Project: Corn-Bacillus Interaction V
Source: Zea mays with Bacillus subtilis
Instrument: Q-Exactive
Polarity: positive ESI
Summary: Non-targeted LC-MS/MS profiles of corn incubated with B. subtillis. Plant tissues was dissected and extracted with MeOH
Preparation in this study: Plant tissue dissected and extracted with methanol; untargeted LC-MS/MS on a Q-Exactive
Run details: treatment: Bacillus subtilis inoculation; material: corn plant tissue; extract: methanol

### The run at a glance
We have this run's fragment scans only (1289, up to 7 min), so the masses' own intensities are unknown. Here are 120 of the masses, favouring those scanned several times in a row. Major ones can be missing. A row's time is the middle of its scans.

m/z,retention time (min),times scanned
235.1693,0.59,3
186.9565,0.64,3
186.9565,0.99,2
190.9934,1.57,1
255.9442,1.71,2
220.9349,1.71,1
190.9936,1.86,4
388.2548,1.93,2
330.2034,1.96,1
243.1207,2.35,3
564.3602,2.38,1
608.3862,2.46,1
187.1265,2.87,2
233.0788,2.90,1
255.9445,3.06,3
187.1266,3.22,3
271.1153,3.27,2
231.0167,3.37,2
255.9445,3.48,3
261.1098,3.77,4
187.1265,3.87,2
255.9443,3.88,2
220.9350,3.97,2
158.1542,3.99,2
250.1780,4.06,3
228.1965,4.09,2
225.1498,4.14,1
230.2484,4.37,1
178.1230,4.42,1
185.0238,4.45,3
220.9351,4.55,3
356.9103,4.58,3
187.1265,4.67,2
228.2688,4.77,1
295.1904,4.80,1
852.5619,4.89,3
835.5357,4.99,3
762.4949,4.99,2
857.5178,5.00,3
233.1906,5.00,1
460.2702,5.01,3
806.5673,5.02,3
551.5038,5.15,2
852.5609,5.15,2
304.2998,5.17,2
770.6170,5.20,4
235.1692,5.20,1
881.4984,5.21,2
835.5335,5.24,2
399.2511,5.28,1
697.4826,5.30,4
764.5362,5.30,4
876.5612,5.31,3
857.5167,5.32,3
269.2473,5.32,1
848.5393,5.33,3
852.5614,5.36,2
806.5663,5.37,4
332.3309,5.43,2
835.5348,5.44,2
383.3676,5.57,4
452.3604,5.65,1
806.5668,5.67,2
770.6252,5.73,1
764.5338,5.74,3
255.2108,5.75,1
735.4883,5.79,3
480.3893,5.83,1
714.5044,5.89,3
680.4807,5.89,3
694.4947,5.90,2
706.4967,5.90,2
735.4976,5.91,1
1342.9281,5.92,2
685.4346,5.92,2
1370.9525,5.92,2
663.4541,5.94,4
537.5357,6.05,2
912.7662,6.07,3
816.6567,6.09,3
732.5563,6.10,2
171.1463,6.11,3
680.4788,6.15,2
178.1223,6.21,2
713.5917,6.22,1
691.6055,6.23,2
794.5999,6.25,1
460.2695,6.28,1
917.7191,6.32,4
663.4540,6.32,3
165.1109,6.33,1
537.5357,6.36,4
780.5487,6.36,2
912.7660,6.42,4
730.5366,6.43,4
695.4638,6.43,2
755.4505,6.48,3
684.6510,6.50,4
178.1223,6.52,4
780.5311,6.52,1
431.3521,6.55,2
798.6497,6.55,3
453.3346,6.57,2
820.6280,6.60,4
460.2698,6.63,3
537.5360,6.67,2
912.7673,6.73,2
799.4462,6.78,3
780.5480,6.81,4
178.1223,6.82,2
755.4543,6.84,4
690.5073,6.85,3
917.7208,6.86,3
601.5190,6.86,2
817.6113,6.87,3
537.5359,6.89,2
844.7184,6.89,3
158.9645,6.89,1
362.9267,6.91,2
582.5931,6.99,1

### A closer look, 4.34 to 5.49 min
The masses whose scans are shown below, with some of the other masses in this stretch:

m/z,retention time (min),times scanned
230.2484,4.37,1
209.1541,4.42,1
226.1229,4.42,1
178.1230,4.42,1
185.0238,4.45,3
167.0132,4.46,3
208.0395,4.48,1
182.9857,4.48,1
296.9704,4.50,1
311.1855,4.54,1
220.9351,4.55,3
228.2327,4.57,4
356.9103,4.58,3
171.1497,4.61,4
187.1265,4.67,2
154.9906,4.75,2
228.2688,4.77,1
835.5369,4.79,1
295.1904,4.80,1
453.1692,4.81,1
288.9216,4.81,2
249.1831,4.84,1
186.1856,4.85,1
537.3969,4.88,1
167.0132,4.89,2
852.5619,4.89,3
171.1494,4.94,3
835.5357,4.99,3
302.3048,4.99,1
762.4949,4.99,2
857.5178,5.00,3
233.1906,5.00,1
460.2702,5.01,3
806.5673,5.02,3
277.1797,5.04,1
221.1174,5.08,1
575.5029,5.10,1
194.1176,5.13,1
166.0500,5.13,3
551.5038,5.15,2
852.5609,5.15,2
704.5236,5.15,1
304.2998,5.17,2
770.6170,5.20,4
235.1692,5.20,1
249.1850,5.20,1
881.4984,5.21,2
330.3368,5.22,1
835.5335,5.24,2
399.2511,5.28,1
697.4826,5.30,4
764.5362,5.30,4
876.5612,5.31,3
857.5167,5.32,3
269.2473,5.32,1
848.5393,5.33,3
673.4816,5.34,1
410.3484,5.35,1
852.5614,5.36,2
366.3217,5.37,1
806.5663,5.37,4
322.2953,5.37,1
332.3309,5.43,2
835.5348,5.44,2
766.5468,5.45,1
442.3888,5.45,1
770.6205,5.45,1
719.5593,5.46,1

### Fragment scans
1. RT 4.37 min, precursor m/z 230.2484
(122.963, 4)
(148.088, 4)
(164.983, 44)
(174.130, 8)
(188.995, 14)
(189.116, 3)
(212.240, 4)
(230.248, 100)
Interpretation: Ion formula C14H32NO+; adduct and structure open. A better scan would help confirm this.

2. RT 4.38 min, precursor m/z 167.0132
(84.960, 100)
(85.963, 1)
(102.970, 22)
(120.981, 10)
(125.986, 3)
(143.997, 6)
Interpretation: Reads as inorganic or metal-containing ion.

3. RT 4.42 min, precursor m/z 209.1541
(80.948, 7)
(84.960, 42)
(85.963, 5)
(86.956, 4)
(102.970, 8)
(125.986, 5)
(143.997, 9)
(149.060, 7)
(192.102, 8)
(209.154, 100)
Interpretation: Best ion formula, uncertain: C13H21O2+. This ion alone may not settle the call.

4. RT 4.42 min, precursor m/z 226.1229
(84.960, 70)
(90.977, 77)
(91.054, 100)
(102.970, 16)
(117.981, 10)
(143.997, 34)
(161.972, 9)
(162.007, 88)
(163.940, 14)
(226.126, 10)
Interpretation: Best ion formula, uncertain: C15H16NO+. Much of the strong signal is not assigned to this ion.

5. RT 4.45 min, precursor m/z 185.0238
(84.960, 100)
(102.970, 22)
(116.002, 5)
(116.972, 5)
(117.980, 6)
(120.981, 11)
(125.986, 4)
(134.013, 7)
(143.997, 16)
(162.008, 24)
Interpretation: Probably not a sample metabolite as such: calcium adduct ion, CaC5H9N2O3+.

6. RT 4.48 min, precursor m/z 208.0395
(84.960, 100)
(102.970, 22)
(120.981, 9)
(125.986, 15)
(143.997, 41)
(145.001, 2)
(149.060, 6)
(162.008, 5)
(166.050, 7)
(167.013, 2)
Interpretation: Probably not a sample metabolite as such: calcium adduct ion, CaC7H10N3O2+.

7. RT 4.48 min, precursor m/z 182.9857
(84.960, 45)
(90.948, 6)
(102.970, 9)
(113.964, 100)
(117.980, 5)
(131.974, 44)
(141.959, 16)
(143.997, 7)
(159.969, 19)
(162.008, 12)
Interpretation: Reads as inorganic or metal-containing ion.

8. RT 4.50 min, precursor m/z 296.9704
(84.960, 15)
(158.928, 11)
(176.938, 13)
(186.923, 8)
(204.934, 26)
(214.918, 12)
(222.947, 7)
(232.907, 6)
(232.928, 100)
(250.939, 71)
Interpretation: Reads as inorganic or metal-containing ion.

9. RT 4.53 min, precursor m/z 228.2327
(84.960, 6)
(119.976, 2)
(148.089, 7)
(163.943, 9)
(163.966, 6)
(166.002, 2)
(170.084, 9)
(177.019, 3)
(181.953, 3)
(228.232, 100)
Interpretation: Best ion formula, uncertain: C14H30NO+. A better scan would help confirm this.

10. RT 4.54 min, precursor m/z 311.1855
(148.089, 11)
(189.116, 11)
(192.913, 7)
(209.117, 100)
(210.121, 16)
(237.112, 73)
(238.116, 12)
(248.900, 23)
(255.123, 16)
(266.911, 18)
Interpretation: Best ion formula, uncertain: C17H27O5+.

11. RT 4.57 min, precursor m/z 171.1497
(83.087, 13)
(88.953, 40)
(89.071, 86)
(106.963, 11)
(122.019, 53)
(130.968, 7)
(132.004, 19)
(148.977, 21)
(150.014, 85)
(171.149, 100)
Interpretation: Best ion formula, uncertain: C9H19N2O+. The call may need more than this one scan. Much of the strong signal is not assigned to this ion.

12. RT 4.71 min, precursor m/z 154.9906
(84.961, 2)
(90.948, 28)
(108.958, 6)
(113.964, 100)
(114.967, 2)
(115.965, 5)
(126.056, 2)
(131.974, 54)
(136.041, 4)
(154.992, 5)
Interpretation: Reads as inorganic or metal-containing ion.

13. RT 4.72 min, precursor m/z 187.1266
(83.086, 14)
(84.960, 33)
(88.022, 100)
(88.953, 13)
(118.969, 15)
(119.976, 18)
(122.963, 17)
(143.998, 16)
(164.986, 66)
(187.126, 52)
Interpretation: Best ion formula, uncertain: C9H19N2S+.

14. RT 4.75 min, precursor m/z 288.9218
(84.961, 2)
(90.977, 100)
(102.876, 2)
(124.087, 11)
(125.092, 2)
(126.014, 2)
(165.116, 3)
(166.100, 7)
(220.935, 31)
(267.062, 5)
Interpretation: Reads as inorganic or metal-containing ion.

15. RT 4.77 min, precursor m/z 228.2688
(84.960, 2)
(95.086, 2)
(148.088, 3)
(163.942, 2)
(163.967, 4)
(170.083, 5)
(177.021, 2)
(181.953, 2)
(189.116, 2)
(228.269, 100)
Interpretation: Best ion formula, uncertain: C15H34N+. A better scan would help confirm this.

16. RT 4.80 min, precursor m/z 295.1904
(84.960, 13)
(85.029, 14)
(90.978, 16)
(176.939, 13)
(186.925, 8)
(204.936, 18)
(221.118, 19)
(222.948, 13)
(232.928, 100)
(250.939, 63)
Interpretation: Best ion formula, uncertain: C17H27O4+. The call may need more than this one scan. Much of the strong signal is not assigned to this ion.

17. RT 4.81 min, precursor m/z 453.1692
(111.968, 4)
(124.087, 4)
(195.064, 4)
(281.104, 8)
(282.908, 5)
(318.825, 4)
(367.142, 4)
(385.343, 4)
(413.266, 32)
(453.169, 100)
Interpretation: Best ion formula, uncertain: C24H30KO6+. A better scan would help confirm this.

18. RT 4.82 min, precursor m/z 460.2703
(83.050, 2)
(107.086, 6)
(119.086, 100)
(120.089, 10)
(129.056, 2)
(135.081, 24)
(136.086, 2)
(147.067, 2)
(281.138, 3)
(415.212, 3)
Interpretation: Best ion formula, uncertain: C26H38NO6+. A better scan would help confirm this.

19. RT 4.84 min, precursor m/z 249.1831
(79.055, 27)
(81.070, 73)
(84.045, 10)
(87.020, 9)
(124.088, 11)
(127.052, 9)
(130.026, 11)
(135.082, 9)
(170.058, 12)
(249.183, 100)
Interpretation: Likely formula C14H26O2 ([M+Na]+, ion C14H26NaO2+). This ion alone may not settle the call.

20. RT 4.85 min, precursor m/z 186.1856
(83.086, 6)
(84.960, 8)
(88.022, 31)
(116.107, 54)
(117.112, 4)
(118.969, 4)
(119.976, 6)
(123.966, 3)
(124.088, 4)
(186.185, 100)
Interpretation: Likely formula C11H23NO ([M+H]+, ion C11H24NO+).
Candidates for C11H23NO [M+H]+, with the chance of each:
- N-[(2S)-2-methylbutyl]hexanamide, CCCCCC(=O)NCC(C)CC (0.06)
- CCC(C)CNC(=O)C(C)C(C)C (in silico) (0.06)
- 3-methyl-N-(2-methylbutyl)pentanamide, CCC(C)CNC(=O)CC(C)CC (0.04)
- 4-methyl-N-(2-methylbutyl)pentanamide, CCC(C)CNC(=O)CCC(C)C (0.04)
- N-pentylhexanamide, CCCCCNC(=O)CCCCC (0.03)
- not listed (0.77)

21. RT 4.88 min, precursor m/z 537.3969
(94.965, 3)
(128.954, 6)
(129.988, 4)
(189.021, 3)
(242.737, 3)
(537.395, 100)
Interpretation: Best ion formula, uncertain: C35H53O4+. A better scan would help confirm this.

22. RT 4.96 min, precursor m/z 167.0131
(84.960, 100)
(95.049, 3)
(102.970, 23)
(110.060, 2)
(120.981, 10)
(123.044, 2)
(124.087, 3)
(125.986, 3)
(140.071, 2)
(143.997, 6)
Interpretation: Reads as inorganic or metal-containing ion.

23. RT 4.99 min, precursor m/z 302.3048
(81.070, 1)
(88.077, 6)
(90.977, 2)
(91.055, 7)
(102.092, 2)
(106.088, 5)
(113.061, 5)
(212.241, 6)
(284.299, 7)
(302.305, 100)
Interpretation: Ion formula C18H40NO2+; adduct and structure open. A better scan would help confirm this.

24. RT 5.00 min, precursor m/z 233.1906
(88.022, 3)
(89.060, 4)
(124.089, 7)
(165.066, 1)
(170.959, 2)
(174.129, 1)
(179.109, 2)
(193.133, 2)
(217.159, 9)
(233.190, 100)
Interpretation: Best ion formula, uncertain: C16H25O+.

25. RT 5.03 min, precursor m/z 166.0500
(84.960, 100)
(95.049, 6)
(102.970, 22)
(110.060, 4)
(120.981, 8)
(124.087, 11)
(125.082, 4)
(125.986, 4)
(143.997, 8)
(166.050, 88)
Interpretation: Probably not a sample metabolite as such: calcium adduct ion, CaC2H12N3O3+.

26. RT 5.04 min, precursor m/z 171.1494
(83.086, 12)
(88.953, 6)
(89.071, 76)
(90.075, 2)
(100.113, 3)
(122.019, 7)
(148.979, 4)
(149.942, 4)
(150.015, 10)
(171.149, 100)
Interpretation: Likely formula C9H18N2O ([M+H]+, ion C9H19N2O+). A better scan would help confirm this.
Candidates for C9H18N2O [M+H]+, with the chance of each:
- 1-Cyclohexyl-3-ethylurea, CCNC(=O)NC1CCCCC1 (0.11)
- not listed (0.89)

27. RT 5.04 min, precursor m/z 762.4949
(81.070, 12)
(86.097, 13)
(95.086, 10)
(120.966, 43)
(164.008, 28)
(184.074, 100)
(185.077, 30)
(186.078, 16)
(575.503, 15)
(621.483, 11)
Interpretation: Small ions: 95.086 C7H11+, 86.097 C5H12N+, 81.070 C6H9+.

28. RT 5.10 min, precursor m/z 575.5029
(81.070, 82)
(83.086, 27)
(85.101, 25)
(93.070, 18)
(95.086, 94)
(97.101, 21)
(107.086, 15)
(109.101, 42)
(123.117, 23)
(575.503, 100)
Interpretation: Best ion formula, uncertain: C37H67O4+. A better scan would help confirm this.

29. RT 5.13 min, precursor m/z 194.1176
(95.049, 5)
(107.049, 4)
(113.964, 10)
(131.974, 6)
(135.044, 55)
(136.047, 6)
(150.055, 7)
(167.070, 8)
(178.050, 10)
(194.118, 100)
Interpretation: Likely formula C11H15NO2 ([M+H]+, ion C11H16NO2+).

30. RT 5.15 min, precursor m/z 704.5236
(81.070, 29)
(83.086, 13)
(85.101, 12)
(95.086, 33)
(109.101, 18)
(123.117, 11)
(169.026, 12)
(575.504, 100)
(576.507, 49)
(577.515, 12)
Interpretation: Likely formula C38H71O8P ([M+NH4]+, ion C38H75NO8P+). Likely class: Glycerophospholipids.

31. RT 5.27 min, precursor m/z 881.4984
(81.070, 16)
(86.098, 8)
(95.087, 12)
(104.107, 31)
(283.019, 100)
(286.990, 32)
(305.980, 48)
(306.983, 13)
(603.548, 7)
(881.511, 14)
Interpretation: Small ions: 104.107 C5H14NO+, 95.087 C7H11+, 81.070 C6H9+. Often a marker: 104.107 (choline); isomers are possible.

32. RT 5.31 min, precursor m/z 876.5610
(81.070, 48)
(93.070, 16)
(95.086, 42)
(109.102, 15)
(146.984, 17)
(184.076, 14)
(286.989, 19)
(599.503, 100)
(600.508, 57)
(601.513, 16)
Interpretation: A weak lead: PI 36:4, C45H79O13P, [M+NH4]+.

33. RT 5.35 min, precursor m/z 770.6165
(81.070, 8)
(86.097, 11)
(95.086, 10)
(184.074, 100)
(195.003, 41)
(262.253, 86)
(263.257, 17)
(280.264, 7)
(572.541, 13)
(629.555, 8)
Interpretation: Small ions: 95.086 C7H11+, 86.097 C5H12N+, 81.070 C6H9+.

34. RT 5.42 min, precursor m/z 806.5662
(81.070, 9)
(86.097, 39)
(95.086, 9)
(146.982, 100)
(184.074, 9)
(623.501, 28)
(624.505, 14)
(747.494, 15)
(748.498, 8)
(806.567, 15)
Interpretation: Likely formula C44H82NO8P ([M+Na]+, ion C44H82NNaO8P+). Likely class: Glycerophospholipids.

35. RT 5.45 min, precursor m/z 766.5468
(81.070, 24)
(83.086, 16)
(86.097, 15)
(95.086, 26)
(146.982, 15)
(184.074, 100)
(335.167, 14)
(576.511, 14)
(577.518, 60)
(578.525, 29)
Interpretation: Small ions: 95.086 C7H11+, 86.097 C5H12N+, 83.086 C6H11+, 81.070 C6H9+.

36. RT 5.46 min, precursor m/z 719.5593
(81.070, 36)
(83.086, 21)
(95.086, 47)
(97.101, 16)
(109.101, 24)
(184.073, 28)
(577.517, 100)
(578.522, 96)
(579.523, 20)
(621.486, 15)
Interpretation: Small ions: 109.101 C8H13+, 97.101 C7H13+, 95.086 C7H11+, 83.086 C6H11+, 81.070 C6H9+.

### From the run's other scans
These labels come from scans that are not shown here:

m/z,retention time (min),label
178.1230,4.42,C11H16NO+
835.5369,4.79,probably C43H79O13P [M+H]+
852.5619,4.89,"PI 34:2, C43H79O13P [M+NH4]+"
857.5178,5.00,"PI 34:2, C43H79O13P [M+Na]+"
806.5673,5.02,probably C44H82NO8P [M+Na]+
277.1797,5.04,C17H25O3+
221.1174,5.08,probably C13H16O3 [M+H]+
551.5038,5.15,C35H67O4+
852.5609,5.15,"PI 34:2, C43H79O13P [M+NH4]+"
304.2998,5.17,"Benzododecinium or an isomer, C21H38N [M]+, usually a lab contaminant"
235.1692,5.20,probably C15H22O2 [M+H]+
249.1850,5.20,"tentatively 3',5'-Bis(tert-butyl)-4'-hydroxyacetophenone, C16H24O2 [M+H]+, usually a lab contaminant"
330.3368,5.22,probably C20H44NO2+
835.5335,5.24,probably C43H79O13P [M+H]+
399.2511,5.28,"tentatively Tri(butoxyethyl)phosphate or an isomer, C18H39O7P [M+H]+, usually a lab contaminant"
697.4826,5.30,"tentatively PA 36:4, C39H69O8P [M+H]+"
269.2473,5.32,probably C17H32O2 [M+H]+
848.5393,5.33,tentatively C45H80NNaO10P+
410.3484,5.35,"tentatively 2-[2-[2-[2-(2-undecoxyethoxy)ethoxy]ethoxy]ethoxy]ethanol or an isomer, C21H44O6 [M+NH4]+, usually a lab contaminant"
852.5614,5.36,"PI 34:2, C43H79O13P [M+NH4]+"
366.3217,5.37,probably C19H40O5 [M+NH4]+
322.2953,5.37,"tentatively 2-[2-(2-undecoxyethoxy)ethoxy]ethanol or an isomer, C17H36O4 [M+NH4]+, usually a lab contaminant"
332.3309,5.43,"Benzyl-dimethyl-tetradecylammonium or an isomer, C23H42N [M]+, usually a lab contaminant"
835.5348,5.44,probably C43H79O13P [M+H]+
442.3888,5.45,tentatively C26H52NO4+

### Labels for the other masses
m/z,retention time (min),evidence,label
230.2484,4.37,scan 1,probably C14H32NO+
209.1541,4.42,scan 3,tentatively C13H21O2+
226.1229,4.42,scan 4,tentatively C15H16NO+ (the spectrum may be mixed)
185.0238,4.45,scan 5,probably a calcium adduct ion
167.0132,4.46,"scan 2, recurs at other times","probably an inorganic or metal-containing ion (perhaps background, or a peak's tail)"
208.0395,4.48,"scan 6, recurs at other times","probably a calcium adduct ion (perhaps background, or a peak's tail)"
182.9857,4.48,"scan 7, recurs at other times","probably an inorganic or metal-containing ion (perhaps background, or a peak's tail)"
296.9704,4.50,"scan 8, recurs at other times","probably an inorganic or metal-containing ion (perhaps background, or a peak's tail)"
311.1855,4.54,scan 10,tentatively C17H27O5+
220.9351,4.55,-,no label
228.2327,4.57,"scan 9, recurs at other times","tentatively C14H30NO+ (perhaps background, or a peak's tail)"
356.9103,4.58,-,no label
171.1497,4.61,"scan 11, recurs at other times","tentatively C9H19N2O+ (the spectrum may be mixed) (perhaps background, or a peak's tail)"
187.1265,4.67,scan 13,tentatively C9H19N2S+
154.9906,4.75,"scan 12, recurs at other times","probably an inorganic or metal-containing ion (perhaps background, or a peak's tail)"
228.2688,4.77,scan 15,tentatively C15H34N+
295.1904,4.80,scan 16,tentatively C17H27O4+ (the spectrum may be mixed)
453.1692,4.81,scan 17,tentatively C24H30KO6+
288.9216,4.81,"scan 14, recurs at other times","probably an inorganic or metal-containing ion (perhaps background, or a peak's tail)"
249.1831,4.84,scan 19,probably C14H26O2 [M+Na]+
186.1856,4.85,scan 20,probably C11H23NO [M+H]+
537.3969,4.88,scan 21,tentatively C35H53O4+
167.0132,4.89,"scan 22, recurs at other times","probably an inorganic or metal-containing ion (perhaps background, or a peak's tail)"
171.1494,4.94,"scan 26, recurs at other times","probably C9H18N2O [M+H]+ (perhaps background, or a peak's tail)"
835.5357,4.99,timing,probably [M+H]+ of the molecule that gives 857.5178 (PI 34:2)
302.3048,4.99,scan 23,probably C18H40NO2+
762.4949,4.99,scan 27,no label
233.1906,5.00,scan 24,tentatively C16H25O+
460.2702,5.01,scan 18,tentatively C26H38NO6+
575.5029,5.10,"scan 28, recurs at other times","tentatively C37H67O4+ (perhaps background, or a peak's tail)"
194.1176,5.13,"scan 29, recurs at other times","probably C11H15NO2 [M+H]+ (perhaps background, or a peak's tail)"
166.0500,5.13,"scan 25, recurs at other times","probably a calcium adduct ion (perhaps background, or a peak's tail)"
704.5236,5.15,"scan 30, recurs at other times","probably C38H71O8P [M+NH4]+ (perhaps background, or a peak's tail)"
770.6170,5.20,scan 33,no label
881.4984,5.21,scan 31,no label
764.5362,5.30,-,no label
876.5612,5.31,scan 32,"tentatively PI 36:4, C45H79O13P [M+NH4]+"
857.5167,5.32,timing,probably [M+Na]+ of the molecule that gives 852.5614 (PI 34:2)
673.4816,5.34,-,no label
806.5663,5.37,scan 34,probably C44H82NO8P [M+Na]+
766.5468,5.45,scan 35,no label
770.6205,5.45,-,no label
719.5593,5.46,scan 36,no label

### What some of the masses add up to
- At 5.00 min, 2 masses probably come from one molecule, PI 34:2 (C43H79O13P): 857.5178 [M+Na]+ and 835.5357 [M+H]+.
- At 5.36 min, 2 masses probably come from one molecule, PI 34:2 (C43H79O13P): 852.5614 [M+NH4]+ and 857.5167 [M+Na]+.